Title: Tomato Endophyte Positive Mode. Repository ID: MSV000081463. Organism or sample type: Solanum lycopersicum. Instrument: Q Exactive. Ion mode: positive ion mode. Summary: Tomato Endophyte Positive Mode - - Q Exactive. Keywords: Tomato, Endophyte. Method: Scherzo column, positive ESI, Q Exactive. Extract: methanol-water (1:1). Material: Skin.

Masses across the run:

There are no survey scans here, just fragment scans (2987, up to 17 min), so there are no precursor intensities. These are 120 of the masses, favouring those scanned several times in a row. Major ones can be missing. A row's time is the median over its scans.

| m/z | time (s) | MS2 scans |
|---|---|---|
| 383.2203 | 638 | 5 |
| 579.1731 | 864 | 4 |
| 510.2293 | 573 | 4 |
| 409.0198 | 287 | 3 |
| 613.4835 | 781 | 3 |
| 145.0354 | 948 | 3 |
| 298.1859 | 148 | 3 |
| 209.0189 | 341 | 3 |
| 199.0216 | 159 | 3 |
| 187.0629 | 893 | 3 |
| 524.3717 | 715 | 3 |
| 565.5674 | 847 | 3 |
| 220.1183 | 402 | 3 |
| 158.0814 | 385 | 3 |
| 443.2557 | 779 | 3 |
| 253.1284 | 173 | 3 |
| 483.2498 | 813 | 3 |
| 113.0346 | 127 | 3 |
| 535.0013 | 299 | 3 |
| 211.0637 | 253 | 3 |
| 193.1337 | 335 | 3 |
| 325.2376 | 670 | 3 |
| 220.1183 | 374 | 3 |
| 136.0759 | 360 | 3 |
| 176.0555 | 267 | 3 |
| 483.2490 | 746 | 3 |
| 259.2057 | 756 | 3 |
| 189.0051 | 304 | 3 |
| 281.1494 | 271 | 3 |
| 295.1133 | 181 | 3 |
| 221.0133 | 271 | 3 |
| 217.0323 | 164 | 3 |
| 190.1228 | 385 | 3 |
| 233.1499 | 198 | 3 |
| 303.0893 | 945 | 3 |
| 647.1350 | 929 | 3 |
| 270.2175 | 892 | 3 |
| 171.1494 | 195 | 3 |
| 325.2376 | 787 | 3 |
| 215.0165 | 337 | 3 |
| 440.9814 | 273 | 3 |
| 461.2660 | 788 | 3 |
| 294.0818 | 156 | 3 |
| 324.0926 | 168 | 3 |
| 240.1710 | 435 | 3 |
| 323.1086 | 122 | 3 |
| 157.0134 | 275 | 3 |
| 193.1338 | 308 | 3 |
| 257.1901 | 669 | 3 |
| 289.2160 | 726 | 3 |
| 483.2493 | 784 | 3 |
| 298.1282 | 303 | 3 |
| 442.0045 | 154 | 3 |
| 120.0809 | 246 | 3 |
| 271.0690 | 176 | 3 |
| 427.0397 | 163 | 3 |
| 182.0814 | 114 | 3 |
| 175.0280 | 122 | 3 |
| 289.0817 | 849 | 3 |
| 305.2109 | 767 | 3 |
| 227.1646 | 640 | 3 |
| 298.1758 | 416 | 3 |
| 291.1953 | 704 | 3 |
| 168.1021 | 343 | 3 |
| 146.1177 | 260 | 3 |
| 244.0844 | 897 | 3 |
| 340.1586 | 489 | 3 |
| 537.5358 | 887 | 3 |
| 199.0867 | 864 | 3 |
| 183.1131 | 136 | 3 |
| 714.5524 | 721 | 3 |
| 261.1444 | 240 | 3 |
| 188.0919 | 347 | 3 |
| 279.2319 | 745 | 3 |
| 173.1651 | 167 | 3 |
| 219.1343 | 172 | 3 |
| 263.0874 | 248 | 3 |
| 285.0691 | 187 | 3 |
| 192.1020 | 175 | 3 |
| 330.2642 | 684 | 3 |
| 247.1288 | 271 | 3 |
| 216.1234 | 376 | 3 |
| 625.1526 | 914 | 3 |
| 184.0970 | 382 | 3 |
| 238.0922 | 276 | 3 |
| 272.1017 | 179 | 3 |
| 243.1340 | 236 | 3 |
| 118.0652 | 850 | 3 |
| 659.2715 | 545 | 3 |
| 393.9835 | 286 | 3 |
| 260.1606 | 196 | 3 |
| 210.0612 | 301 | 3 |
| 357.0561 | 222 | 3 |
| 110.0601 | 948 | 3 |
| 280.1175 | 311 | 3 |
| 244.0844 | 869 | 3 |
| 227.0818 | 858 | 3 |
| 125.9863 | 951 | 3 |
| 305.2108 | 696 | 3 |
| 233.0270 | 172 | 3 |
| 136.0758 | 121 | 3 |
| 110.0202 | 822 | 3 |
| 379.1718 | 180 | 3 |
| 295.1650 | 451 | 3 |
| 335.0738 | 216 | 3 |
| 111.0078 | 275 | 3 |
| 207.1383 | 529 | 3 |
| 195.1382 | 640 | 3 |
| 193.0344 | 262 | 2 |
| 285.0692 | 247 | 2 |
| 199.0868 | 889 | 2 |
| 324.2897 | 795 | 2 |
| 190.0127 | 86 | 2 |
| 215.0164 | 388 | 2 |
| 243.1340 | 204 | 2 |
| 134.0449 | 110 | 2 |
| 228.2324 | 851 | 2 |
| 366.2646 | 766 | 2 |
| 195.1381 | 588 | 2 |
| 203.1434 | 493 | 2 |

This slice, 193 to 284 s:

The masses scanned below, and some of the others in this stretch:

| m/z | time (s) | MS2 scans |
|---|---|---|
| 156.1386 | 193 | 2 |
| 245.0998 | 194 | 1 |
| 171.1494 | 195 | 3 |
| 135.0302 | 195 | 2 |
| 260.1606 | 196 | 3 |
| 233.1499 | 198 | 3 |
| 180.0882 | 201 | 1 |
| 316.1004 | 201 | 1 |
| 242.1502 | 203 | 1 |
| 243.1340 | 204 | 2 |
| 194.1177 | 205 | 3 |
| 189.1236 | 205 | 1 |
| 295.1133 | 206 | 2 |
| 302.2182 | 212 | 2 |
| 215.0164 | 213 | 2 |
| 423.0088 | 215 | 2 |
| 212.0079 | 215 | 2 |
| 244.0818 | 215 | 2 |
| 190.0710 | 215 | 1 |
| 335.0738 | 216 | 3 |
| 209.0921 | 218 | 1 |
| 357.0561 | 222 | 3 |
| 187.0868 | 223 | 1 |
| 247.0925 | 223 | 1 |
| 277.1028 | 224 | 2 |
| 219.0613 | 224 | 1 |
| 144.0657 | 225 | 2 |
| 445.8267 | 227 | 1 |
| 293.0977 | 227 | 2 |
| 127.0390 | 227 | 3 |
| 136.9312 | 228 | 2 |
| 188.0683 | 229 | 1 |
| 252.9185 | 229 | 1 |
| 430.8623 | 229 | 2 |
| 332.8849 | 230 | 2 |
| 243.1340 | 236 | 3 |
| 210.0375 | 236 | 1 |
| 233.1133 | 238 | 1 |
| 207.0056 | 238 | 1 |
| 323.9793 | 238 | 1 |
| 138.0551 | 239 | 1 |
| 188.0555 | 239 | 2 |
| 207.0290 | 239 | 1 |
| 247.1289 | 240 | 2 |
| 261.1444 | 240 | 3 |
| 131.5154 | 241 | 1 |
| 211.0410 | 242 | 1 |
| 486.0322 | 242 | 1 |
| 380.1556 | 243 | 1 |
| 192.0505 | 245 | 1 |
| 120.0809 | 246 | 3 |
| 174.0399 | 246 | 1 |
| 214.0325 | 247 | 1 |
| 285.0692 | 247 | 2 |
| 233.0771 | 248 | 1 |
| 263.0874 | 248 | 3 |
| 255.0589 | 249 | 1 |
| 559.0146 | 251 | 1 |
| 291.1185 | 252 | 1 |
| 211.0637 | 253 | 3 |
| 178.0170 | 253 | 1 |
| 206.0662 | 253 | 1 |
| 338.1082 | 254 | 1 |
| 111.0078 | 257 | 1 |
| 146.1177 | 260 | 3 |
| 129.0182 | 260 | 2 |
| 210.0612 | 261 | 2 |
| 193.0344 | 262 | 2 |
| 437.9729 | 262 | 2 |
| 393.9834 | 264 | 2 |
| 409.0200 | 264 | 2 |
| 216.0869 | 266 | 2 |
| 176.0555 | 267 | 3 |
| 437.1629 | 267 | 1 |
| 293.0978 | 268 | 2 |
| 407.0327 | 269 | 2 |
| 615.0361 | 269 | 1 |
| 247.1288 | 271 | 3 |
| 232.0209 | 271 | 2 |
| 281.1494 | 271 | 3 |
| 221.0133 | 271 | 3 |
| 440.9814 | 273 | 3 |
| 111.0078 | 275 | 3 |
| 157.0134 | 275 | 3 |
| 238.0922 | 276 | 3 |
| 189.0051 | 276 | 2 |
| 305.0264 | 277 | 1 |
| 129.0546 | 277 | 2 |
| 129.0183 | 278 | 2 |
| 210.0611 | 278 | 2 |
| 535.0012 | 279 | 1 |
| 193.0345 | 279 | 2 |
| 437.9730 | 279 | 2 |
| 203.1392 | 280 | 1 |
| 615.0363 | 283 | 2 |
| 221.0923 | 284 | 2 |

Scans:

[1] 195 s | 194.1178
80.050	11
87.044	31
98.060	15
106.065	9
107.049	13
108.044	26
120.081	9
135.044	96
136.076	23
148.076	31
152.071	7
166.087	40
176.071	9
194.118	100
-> C11H16NO2+; most likely C11H15NO2 as [M+H]+. No structure assigned.
Annotated peaks:
  80.050 C5H6N+
  87.044 C4H7O2+
  98.060 C5H8NO+ loss of C6H8O
  106.065 C7H8N+ loss of C4H8O2
  107.049 C7H7O+ loss of C4H9NO
  108.044 C6H6NO+ loss of C5H10O
  120.081 C8H10N+ loss of C3H6O2
  135.044 C8H7O2+ loss of C3H9N
  136.076 C8H10NO+ loss of C3H6O
  148.076 C9H10NO+ loss of C2H6O
  152.071 C8H10NO2+ loss of C3H6
  166.087 C9H12NO2+ loss of C2H4
  194.118 C11H16NO2+ (precursor)
Possible structures (probability):
  isoproterenol, CC(C)NCC(O)c1ccc(O)c(O)c1 as [M+H-H2O]+: 5%
  2-phenyl-2-(propylamino)acetic acid, CCCNC(C(=O)O)c1ccccc1 as [M+H]+: 5%
  2-phenyl-2-(propan-2-ylamino)acetic acid, CC(C)NC(C(=O)O)c1ccccc1 as [M+H]+: 3%
  something else: 87%

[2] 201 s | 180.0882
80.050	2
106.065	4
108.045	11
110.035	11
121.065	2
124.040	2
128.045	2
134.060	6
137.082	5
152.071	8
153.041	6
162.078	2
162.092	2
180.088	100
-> [M+H]+ of C7H9N5O; a weak lead is CN(C)c1nc2nc[nH]c2c(=O)[nH]1 or something close to it.

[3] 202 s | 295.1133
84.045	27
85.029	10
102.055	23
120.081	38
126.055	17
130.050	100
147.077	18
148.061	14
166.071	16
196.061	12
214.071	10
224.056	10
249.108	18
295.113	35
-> Best ion formula, uncertain: C10H19N2O8+.
Annotated peaks:
  84.045 C4H6NO+
  85.029 C4H5O2+
  102.055 C4H8NO2+
  120.081 C8H10N+
  126.055 C6H8NO2+
  130.050 C5H8NO3+
  147.077 C5H11N2O3+
  148.061 C5H10NO4+
  166.071 C5H12NO5+
  196.061 C9H10NO4+
  214.071 C9H12NO5+
  224.056 C10H10NO5+
  249.108 C9H17N2O6+ loss of CH2O2
  295.113 C10H19N2O8+ (precursor)

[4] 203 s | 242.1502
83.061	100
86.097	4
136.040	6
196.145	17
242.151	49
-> Ion formula C11H20N3O3+; adduct and structure open. Class: Carboxylic acids and derivatives.
Annotated peaks:
  83.061 C4H7N2+
  86.097 C5H12N+
  196.145 C10H18N3O+ loss of CH2O2
  242.151 C11H20N3O3+ (precursor)

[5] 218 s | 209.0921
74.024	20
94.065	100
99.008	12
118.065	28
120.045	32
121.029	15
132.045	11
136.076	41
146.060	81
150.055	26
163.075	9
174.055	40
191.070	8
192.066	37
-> [M+H]+ of Kynurenine (C10H12N2O3); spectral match. OC(=O)C(N)CC(=O)c1ccccc1N. Compound class: Organic oxygen compounds / Organooxygen compounds.
Annotated peaks:
  74.024 C2H4NO2+
  94.065 C6H8N+ (*c1ccccc1N)
  99.008 C4H3O3+
  118.065 C8H8N+ loss of C2H5NO3
  120.045 C7H6NO+ (*C(=O)c1ccccc1N)
  132.045 C8H6NO+ loss of C2H7NO2
  136.076 C8H10NO+ (*CC(=O)c1ccccc1N)
  146.060 C9H8NO+ loss of CH5NO2
  150.055 C8H8NO2+ loss of C2H5NO
  174.055 C10H8NO2+ loss of H2O + NH3
  192.066 C10H10NO3+ loss of NH3

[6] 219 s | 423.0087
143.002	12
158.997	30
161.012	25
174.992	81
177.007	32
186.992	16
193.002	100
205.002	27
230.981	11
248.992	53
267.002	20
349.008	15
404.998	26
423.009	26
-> The ion is best explained as C10H17O14P2+.
Annotated peaks:
  143.002 C2H9O3P2+
  158.997 C2H9O4P2+
  161.012 C2H11O4P2+
  174.992 C2H9O5P2+
  177.007 C2H11O5P2+
  186.992 C3H9O5P2+
  193.002 C2H11O6P2+
  205.002 C3H11O6P2+
  230.981 C4H9O7P2+
  248.992 C4H11O8P2+
  267.002 C4H13O9P2+
  349.008 C8H15O11P2+ loss of C2H2O3
  404.998 C10H15O13P2+ loss of H2O
  423.009 C10H17O14P2+ (precursor)

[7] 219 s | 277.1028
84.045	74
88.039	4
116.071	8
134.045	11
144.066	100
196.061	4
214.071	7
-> C10H17N2O7+; most likely C10H16N2O7 as [M+H]+. No structure assigned. Class: Carboxylic acids and derivatives.
Annotated peaks:
  84.045 C4H6NO+
  88.039 C3H6NO2+
  116.071 C5H10NO2+
  134.045 C4H8NO4+
  144.066 C6H10NO3+
  196.061 C9H10NO4+
  214.071 C9H12NO5+ loss of CH5NO2

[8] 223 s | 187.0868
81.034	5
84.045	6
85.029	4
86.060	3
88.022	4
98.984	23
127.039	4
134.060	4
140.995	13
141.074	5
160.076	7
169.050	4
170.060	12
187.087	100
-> Best ion formula, uncertain: C11H11N2O+. This scan alone may not settle the call.

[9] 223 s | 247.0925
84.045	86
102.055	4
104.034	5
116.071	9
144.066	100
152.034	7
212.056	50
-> C9H15N2O6+; most likely C9H14N2O6 as [M+H]+. No structure assigned. Class: Carboxylic acids and derivatives.
Annotated peaks:
  84.045 C4H6NO+
  102.055 C4H8NO2+
  104.034 C3H6NO3+
  116.071 C5H10NO2+
  144.066 C6H10NO3+
  152.034 C7H6NO3+
  212.056 C9H10NO5+ loss of H2O + NH3

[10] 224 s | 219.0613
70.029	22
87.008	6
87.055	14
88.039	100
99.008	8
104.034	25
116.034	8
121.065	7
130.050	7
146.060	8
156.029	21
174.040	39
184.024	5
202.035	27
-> C7H11N2O6+; most likely C7H10N2O6 as [M+H]+. No structure assigned. Class: Carboxylic acids and derivatives.
Annotated peaks:
  70.029 C3H4NO+
  87.008 C3H3O3+
  87.055 C3H7N2O+
  88.039 C3H6NO2+
  99.008 C4H3O3+
  104.034 C3H6NO3+
  116.034 C4H6NO3+
  130.050 C5H8NO3+ loss of C2H3NO3
  156.029 C6H6NO4+ loss of CH5NO2
  174.040 C6H8NO5+ loss of CH3NO
  184.024 C7H6NO5+ loss of H2O + NH3
  202.035 C7H8NO6+ loss of NH3
Possible structures for C7H10N2O6 [M+H]+ (probability):
  NC(=O)CC(NC(=O)CC(=O)O)C(=O)O (in silico): 15%
  something else: 85%

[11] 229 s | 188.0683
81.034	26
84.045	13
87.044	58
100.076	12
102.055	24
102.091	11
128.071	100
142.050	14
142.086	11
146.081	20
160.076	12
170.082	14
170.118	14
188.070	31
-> Ion formula C9H11NNaO2+; adduct and structure open. This ion alone may not settle the call.
Annotated peaks:
  81.034 C5H5O+
  84.045 C4H6NO+
  87.044 C4H7O2+
  100.076 C5H10NO+ loss of C4HNaO
  102.055 C4H8NO2+ loss of C5H3Na
  128.071 C6H10NO2+ loss of C3HNa
  188.070 C9H11NNaO2+ (precursor)

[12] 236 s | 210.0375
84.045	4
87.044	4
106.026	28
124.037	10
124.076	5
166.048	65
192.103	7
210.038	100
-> C7H9NNaO5+; most likely C7H9NO5 as [M+Na]+. No structure assigned.
Annotated peaks:
  84.045 C4H6NO+
  87.044 C4H7O2+
  106.026 C4H5NNaO+
  124.037 C4H7NNaO2+ loss of C3H2O3
  166.048 C6H9NNaO3+ loss of CO2
  210.038 C7H9NNaO5+ (precursor)

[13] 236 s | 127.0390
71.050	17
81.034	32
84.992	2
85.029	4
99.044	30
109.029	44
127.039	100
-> Ion formula C6H7O3+; adduct and structure open.
Annotated peaks:
  71.050 C4H7O+ loss of C2O2
  81.034 C5H5O+ loss of CH2O2
  84.992 C3HO3+ loss of C3H6
  85.029 C4H5O2+ loss of C2H2O
  99.044 C5H7O2+ loss of CO
  109.029 C6H5O2+ loss of H2O
  127.039 C6H7O3+ (precursor)

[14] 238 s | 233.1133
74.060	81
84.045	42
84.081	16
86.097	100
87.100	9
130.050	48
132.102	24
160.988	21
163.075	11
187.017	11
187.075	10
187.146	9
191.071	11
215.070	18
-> C9H17N2O5+; most likely C9H16N2O5 as [M+H]+. No structure assigned.
Annotated peaks:
  74.060 C3H8NO+
  84.045 C4H6NO+
  84.081 C5H10N+
  86.097 C5H12N+
  130.050 C5H8NO3+
  132.102 C6H14NO2+

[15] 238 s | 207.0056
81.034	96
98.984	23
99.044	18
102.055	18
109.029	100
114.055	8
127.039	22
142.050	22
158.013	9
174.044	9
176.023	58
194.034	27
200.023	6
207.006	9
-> Ion formula C6H8O6P+; adduct and structure open. This ion alone may not settle the call.
Annotated peaks:
  81.034 C5H5O+
  98.984 H4O4P+
  99.044 C5H7O2+
  109.029 C6H5O2+ loss of H3PO4
  127.039 C6H7O3+ loss of HPO3
  207.006 C6H8O6P+ (precursor)

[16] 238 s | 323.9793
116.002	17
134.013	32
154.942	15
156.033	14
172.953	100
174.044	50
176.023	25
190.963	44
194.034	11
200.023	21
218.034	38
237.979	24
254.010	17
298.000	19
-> Reads as calcium adduct ion (CaC8H11NO8Cl+).

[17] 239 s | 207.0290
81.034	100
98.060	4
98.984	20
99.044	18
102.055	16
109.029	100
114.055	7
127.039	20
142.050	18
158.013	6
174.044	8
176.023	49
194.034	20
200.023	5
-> Low-mass fragments fit 142.050 C6H8NO3+, 127.039 C6H7O3+, 109.029 C6H5O2+, 102.055 C4H8NO2+, 81.034 C5H5O+.

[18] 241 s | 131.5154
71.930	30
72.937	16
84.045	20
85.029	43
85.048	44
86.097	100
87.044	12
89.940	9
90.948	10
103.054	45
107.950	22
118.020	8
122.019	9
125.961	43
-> No annotation.

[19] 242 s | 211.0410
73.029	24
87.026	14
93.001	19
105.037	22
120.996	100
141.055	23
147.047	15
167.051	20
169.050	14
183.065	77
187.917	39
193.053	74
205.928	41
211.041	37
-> Neutral losses: CO2 to 167.051. Low-mass fragments fit 73.029 C3H5O2+.

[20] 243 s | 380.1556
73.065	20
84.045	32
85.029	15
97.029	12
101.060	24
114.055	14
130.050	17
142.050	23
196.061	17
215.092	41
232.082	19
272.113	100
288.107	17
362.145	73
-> C15H26NO10+; most likely C15H25NO10 as [M+H]+. No structure assigned.
Annotated peaks:
  73.065 C4H9O+
  84.045 C4H6NO+
  85.029 C4H5O2+
  97.029 C5H5O2+
  101.060 C5H9O2+
  114.055 C5H8NO2+
  130.050 C5H8NO3+
  142.050 C6H8NO3+
  196.061 C9H10NO4+
  215.092 C10H15O5+
  232.082 C9H14NO6+
  272.113 C12H18NO6+
  288.107 C12H18NO7+ loss of C3H8O3
  362.145 C15H24NO9+ loss of H2O

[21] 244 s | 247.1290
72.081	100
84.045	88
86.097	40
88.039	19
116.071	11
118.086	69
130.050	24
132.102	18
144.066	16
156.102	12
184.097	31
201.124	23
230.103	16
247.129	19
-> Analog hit: gamma-Glutamylleucine | CC(C)CC(N=C(O)CCC(N)C(=O)O)C(=O)O | [M+H]+ | delta -14.0157 | -CH2. Formula C10H18N2O5, [M+H]+. The formula is firmer than the structure.
Annotated peaks:
  72.081 C4H10N+
  84.045 C4H6NO+
  86.097 C5H12N+
  88.039 C3H6NO2+
  118.086 C5H12NO2+
  130.050 C5H8NO3+
  132.102 C6H14NO2+
  156.102 C8H14NO2+ loss of C2H5NO3
  184.097 C9H14NO3+ loss of CH5NO2
  230.103 C10H16NO5+ loss of NH3
  247.129 C10H19N2O5+ (precursor)

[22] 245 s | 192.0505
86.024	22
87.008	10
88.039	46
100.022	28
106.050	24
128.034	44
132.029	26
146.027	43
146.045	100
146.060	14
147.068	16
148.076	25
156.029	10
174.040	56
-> C6H10NO6+; most likely C6H9NO6 as [M+H]+. No structure assigned. Class: Carboxylic acids and derivatives.
Annotated peaks:
  86.024 C3H4NO2+
  87.008 C3H3O3+
  88.039 C3H6NO2+
  106.050 C3H8NO3+ loss of C3H2O3
  128.034 C5H6NO3+ loss of CH2O2 + H2O
  132.029 C4H6NO4+ loss of C2H4O2
  146.045 C5H8NO4+ loss of CH2O2
  156.029 C6H6NO4+ loss of 2 H2O
  174.040 C6H8NO5+ loss of H2O
Possible structures for C6H9NO6 [M+H]+ (probability):
  2-amino-3-(2-carboxyacetyl)oxypropanoic acid, NC(COC(=O)CC(=O)O)C(=O)O: 19%
  O=C(O)CC(=O)NC(CO)C(=O)O (in silico): 7%
  something else: 74%

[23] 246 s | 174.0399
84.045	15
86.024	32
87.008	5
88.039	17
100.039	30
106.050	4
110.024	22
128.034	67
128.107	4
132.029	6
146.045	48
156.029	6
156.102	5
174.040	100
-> Appears at about the same time as scan 22, and the two masses fit one molecule, C6H9NO6, as [M+H]+ there and [M+H-H2O]+ here. The ion is then C6H8NO5+.
Annotated peaks:
  84.045 C4H6NO+ loss of C2H2O4
  86.024 C3H4NO2+ loss of C3H4O3
  87.008 C3H3O3+ loss of C3H5NO2
  88.039 C3H6NO2+ loss of C3H2O3
  100.039 C4H6NO2+ loss of C2H2O3
  110.024 C5H4NO2+ loss of CH2O2 + H2O
  128.034 C5H6NO3+ loss of CH2O2
  132.029 C4H6NO4+ loss of C2H2O
  146.045 C5H8NO4+ loss of CO
  156.029 C6H6NO4+ loss of H2O
  174.040 C6H8NO5+ (precursor)

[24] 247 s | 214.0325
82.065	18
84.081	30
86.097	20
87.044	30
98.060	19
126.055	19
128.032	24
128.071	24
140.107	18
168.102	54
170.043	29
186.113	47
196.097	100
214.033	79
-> Elutes with scan 22, and the two masses fit one molecule, C6H9NO6, as [M+H]+ there and [M+Na]+ here. That would make the ion C6H9NNaO6+.

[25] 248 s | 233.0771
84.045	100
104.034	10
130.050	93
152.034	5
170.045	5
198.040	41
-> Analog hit: Aceglutamide | CC(=O)NC(CCC(N)=O)C(=O)O | [M+H]+ | delta +43.9898 | +CO2. That gives C8H12N2O6 ([M+H]+). The formula is firmer than the structure.
Annotated peaks:
  84.045 C4H6NO+
  104.034 C3H6NO3+
  130.050 C5H8NO3+

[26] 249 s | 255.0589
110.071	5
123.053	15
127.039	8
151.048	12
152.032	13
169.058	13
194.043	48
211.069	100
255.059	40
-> Comes out with scan 25, and the two masses fit one molecule, C8H12N2O6, as [M+H]+ there and [M+Na]+ here. The ion is then C8H12N2NaO6+.
Annotated peaks:
  123.053 C4H8N2NaO+
  127.039 C6H7O3+
  151.048 C5H8N2NaO2+
  152.032 C5H7NNaO3+
  169.058 C5H10N2NaO3+ loss of C3H2O3
  194.043 C7H9NNaO4+ loss of CH3NO2
  211.069 C7H12N2NaO4+ loss of CO2
  255.059 C8H12N2NaO6+ (precursor)
Possible structures for C8H12N2O6 [M+Na]+ (probability):
  5-amino-2-[(2-carboxyacetyl)amino]-5-oxopentanoic acid, NC(=O)CCC(NC(=O)CC(=O)O)C(=O)O (in silico): 21%
  something else: 79%

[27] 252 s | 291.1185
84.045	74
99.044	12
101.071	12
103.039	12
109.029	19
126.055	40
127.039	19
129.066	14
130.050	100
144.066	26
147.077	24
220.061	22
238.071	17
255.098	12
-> C11H19N2O7+; most likely C11H18N2O7 as [M+H]+. No structure assigned. Class: Carboxylic acids and derivatives.
Annotated peaks:
  84.045 C4H6NO+
  99.044 C5H7O2+
  101.071 C4H9N2O+
  103.039 C4H7O3+
  109.029 C6H5O2+
  126.055 C6H8NO2+
  127.039 C6H7O3+
  129.066 C5H9N2O2+
  130.050 C5H8NO3+
  144.066 C6H10NO3+
  147.077 C5H11N2O3+
  220.061 C11H10NO4+
  238.071 C11H12NO5+ loss of 2 H2O + NH3
  255.098 C11H15N2O5+ loss of 2 H2O
Possible structures for C11H18N2O7 [M+H]+ (probability):
  CC(O)(CC(=O)O)CC(=O)NC(CCC(N)=O)C(=O)O (in silico): 12%
  something else: 88%

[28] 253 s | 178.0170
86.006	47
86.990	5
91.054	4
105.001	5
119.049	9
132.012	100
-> Ion formula C5H8NO4S+; adduct and structure open. Class: Carboxylic acids and derivatives.
Annotated peaks:
  86.006 C3H4NS+ loss of C2H4O4
  86.990 C3H3OS+ loss of C2H5NO3
  105.001 C3H5O2S+ loss of C2H3NO2
  132.012 C4H6NO2S+ loss of CH2O2

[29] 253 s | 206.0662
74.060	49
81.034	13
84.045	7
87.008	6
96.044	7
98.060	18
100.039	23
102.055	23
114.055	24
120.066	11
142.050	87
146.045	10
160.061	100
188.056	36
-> C7H12NO6+; most likely C7H11NO6 as [M+H]+. No structure assigned.
Annotated peaks:
  74.060 C3H8NO+
  81.034 C5H5O+
  84.045 C4H6NO+
  87.008 C3H3O3+
  96.044 C5H6NO+
  98.060 C5H8NO+
  100.039 C4H6NO2+
  102.055 C4H8NO2+
  114.055 C5H8NO2+ loss of C2H4O4
  120.066 C4H10NO3+ loss of C3H2O3
  142.050 C6H8NO3+ loss of CH2O2 + H2O
  146.045 C5H8NO4+ loss of C2H4O2
  160.061 C6H10NO4+ loss of CH2O2
  188.056 C7H10NO5+ loss of H2O
Possible structures for C7H11NO6 [M+H]+ (probability):
  CC(O)C(NC(=O)CC(=O)O)C(=O)O (in silico): 19%
  2-amino-4-(2-carboxyacetyl)oxybutanoic acid, NC(CCOC(=O)CC(=O)O)C(=O)O: 6%
  something else: 75%

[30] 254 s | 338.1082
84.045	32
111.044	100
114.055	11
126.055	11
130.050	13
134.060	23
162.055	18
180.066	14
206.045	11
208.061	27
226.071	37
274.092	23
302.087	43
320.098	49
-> Ion formula C12H20NO10+; adduct and structure open. Class: Carboxylic acids and derivatives.
Annotated peaks:
  84.045 C4H6NO+
  111.044 C6H7O2+
  114.055 C5H8NO2+
  126.055 C6H8NO2+
  130.050 C5H8NO3+
  134.060 C8H8NO+
  162.055 C9H8NO2+
  180.066 C9H10NO3+
  206.045 C10H8NO4+
  208.061 C10H10NO4+
  226.071 C10H12NO5+
  274.092 C11H16NO7+ loss of CH2O2 + H2O
  302.087 C12H16NO8+ loss of 2 H2O
  320.098 C12H18NO9+ loss of H2O

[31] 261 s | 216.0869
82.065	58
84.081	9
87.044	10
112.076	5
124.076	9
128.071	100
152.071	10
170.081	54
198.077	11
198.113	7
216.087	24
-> C9H14NO5+; most likely C9H13NO5 as [M+H]+. No structure assigned. Class: Carboxylic acids and derivatives.
Annotated peaks:
  82.065 C5H8N+
  84.081 C5H10N+
  87.044 C4H7O2+
  112.076 C6H10NO+
  124.076 C7H10NO+ loss of C2H4O4
  128.071 C6H10NO2+ loss of C3H4O3
  152.071 C8H10NO2+ loss of CH2O2 + H2O
  170.081 C8H12NO3+ loss of CH2O2
  198.077 C9H12NO4+ loss of H2O
  216.087 C9H14NO5+ (precursor)
Possible structures for C9H13NO5 [M+H]+ (probability):
  O=C(O)C(=O)CC1CCCC(C(=O)O)N1 (in silico): 14%
  CC(=O)N1C(C(=O)O)CCCC1C(=O)O (in silico): 6%
  1-acetylpiperidine-2,3-dicarboxylic acid, CC(=O)N1CCCC(C(=O)O)C1C(=O)O: 5%
  something else: 75%

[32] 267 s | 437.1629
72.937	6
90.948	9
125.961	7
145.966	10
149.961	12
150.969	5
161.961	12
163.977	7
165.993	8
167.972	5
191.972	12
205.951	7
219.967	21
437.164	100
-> Reads as iron adduct ion (FeC16H35N3O5S+).

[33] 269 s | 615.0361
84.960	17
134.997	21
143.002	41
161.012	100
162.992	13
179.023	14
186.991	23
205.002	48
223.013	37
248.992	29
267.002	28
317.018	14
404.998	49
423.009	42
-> Ranked ion formulas (unconfirmed): C21H21NaO18P+ 0.15.

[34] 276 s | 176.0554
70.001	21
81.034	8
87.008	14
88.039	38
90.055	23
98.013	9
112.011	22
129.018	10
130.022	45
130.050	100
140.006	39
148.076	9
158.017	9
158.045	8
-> C6H10NO5+; most likely C6H9NO5 as [M+H]+. No structure assigned. Class: Carboxylic acids and derivatives.
Annotated peaks:
  81.034 C5H5O+ loss of CH5NO4
  87.008 C3H3O3+ loss of C3H7NO2
  88.039 C3H6NO2+ loss of C3H4O3
  90.055 C3H8NO2+ loss of C3H2O3
  129.018 C5H5O4+ loss of CH5NO
  130.050 C5H8NO3+ loss of CH2O2
  158.045 C6H8NO4+ loss of H2O
Possible structures for C6H9NO5 [M+H]+ (probability):
  Alanine, N-(carboxyacetyl)-, CC(NC(=O)CC(=O)O)C(=O)O: 44%
  3-hydroxy-2-(2-oxopropanoylamino)propanoic acid, CC(=O)C(=O)NC(CO)C(=O)O: 4%
  something else: 52%

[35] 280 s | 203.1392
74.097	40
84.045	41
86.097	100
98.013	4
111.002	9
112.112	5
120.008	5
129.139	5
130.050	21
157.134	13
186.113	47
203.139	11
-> C9H19N2O3+; most likely C9H18N2O3 as [M+H]+. No structure assigned. Class: Carboxylic acids and derivatives.
Annotated peaks:
  74.097 C4H12N+
  84.045 C4H6NO+
  86.097 C5H12N+
  112.112 C7H14N+ loss of C2H5NO3
  129.139 C7H17N2+ loss of C2H2O3
  130.050 C5H8NO3+ loss of C4H11N
  157.134 C8H17N2O+ loss of CH2O2
  186.113 C9H16NO3+ loss of NH3
  203.139 C9H19N2O3+ (precursor)
Possible structures for C9H18N2O3 [M+H]+ (probability):
  2-amino-5-(butylamino)-5-oxopentanoic acid, CCCCNC(=O)CCC(N)C(=O)O: 5%
  2-amino-5-(2-methylpropylamino)-5-oxopentanoic acid, CC(C)CNC(=O)CCC(N)C(=O)O (in silico): 5%
  something else: 90%

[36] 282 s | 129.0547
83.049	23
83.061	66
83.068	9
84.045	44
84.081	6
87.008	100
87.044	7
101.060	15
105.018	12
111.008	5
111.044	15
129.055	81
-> Ion formula C6H9O3+; adduct and structure open.
Annotated peaks:
  83.049 C5H7O+ loss of CH2O2
  87.008 C3H3O3+ loss of C3H6
  87.044 C4H7O2+ loss of C2H2O
  101.060 C5H9O2+ loss of CO
  111.044 C6H7O2+ loss of H2O
  129.055 C6H9O3+ (precursor)
Possible structures for C6H8O3 [M+H]+ (probability):
  6-methyloxane-2,4-dione, CC1CC(=O)CC(=O)O1: 9%
  2-ethyl-3-hydroxy-2H-furan-5-one, CCC1OC(=O)C=C1O: 5%
  something else: 86%

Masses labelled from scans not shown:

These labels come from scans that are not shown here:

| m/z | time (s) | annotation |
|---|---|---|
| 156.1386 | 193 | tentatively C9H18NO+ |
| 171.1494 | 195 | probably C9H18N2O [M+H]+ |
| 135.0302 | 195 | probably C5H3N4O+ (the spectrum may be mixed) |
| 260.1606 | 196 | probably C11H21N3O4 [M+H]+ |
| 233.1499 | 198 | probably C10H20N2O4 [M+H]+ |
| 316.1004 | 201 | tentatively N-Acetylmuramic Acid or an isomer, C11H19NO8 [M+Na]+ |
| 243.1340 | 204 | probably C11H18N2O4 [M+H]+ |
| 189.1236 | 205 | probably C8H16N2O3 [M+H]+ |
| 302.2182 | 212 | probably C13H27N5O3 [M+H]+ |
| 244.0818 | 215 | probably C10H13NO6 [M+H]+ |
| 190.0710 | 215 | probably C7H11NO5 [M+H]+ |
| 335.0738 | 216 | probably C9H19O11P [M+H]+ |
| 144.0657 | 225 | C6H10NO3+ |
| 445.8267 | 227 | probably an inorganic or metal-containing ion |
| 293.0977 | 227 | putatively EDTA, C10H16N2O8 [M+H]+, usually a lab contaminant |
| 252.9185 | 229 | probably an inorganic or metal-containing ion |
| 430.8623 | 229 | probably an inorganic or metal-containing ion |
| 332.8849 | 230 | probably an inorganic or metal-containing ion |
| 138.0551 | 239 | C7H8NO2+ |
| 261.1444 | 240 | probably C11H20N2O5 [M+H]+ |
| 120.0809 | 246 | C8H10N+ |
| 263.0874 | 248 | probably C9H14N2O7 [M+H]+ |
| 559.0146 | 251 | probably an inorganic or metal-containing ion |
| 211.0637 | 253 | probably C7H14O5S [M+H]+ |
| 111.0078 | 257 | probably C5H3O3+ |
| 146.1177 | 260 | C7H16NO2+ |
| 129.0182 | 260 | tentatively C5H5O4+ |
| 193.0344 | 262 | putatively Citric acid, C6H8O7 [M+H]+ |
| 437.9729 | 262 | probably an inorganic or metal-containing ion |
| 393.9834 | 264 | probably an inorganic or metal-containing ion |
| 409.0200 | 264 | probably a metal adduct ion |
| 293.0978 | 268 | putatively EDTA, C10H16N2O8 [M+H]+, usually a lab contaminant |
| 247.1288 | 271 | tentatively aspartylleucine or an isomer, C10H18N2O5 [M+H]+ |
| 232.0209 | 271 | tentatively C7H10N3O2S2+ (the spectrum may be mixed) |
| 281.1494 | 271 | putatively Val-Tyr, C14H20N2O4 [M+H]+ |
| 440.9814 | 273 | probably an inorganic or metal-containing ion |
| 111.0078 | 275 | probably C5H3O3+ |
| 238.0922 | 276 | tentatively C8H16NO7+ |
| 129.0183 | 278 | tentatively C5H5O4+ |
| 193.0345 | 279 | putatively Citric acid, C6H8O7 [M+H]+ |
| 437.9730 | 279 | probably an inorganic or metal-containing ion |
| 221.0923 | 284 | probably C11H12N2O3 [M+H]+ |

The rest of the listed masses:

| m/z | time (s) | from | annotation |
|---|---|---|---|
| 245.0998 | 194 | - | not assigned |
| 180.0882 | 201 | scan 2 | tentatively CN(C)c1nc2nc[nH]c2c(=O)[nH]1 or an isomer, C7H9N5O [M+H]+ |
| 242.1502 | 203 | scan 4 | C11H20N3O3+ |
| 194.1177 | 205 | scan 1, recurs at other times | probably C11H15NO2 [M+H]+ (perhaps background, or a peak's tail) |
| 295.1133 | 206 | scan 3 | tentatively C10H19N2O8+ |
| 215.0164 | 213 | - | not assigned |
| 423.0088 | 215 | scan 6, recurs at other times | C10H17O14P2+ (perhaps background, or a peak's tail) |
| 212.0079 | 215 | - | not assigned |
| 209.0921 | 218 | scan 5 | putatively Kynurenine, C10H12N2O3 [M+H]+ |
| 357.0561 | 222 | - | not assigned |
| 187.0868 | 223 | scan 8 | tentatively C11H11N2O+ |
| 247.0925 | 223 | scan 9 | probably C9H14N2O6 [M+H]+ |
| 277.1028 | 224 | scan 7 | probably C10H16N2O7 [M+H]+ |
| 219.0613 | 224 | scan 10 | probably C7H10N2O6 [M+H]+ |
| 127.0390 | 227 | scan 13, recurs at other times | C6H7O3+ (perhaps background, or a peak's tail) |
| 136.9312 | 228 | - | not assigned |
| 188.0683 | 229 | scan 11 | probably C9H11NNaO2+ |
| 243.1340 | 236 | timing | probably [M+H-H2O]+ of the molecule that gives 261.1444 (C11H20N2O5) |
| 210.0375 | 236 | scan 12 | probably C7H9NO5 [M+Na]+ |
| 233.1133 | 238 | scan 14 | probably C9H16N2O5 [M+H]+ |
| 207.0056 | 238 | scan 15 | probably C6H8O6P+ |
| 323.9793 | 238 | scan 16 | probably a calcium adduct ion |
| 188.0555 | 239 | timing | probably [M+H]+ of the molecule that gives 210.0375 (C7H9NO5) |
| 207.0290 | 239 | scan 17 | not assigned |
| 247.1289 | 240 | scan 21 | probably C10H18N2O5 [M+H]+ |
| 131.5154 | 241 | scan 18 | not assigned |
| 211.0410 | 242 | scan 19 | not assigned |
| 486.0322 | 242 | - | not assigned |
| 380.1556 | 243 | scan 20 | probably C15H25NO10 [M+H]+ |
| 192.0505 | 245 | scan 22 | probably C6H9NO6 [M+H]+ |
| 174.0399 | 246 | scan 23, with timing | probably [M+H-H2O]+ of the molecule that gives 192.0505 (C6H9NO6) |
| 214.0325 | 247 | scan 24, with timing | probably [M+Na]+ of the molecule that gives 192.0505 (C6H9NO6) |
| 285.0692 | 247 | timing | probably [M+Na]+ of the molecule that gives 263.0874 (C9H14N2O7) |
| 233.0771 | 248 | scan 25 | probably C8H12N2O6 [M+H]+ |
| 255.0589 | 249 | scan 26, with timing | probably [M+Na]+ of the molecule that gives 233.0771 (C8H12N2O6) |
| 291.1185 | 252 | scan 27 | probably C11H18N2O7 [M+H]+ |
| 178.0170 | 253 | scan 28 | C5H8NO4S+ |
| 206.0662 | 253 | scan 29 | probably C7H11NO6 [M+H]+ |
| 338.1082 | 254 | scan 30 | C12H20NO10+ |
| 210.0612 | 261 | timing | probably [M+NH4]+ of the molecule that gives 193.0344 (putatively Citric acid) |
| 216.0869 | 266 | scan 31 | probably C9H13NO5 [M+H]+ |
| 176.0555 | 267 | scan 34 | probably C6H9NO5 [M+H]+ |
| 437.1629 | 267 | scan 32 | probably an iron adduct ion |
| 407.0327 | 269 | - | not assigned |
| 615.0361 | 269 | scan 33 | not assigned |
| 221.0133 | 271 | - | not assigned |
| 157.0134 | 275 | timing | probably [M+H-2H2O]+ of the molecule that gives 193.0345 (putatively Citric acid) |
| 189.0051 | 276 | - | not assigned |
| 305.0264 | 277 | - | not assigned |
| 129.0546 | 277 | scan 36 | C6H9O3+ |
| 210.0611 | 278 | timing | probably [M+NH4]+ of the molecule that gives 193.0345 (putatively Citric acid) |
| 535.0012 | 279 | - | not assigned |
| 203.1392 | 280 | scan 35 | probably C9H18N2O3 [M+H]+ |
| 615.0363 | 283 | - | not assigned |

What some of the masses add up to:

- At 236 s, 2 masses probably come from one molecule, C7H9NO5: 210.0375 [M+Na]+ and 188.0555 [M+H]+.
- At 240 s, 2 masses probably come from one molecule, C11H20N2O5: 261.1444 [M+H]+ and 243.1340 [M+H-H2O]+.
- At 245 s, 3 masses probably come from one molecule, C6H9NO6: 192.0505 [M+H]+, 214.0325 [M+Na]+ and 174.0399 [M+H-H2O]+.
- At 248 s, 2 masses probably come from one molecule, C8H12N2O6: 233.0771 [M+H]+ and 255.0589 [M+Na]+.
- At 248 s, 2 masses probably come from one molecule, C9H14N2O7: 263.0874 [M+H]+ and 285.0692 [M+Na]+.
- At 262 s, 2 masses probably come from one molecule, putatively Citric acid (C6H8O7): 193.0344 [M+H]+ and 210.0612 [M+NH4]+.
- At 279 s, 3 masses probably come from one molecule, putatively Citric acid (C6H8O7): 193.0345 [M+H]+, 210.0611 [M+NH4]+ and 157.0134 [M+H-2H2O]+.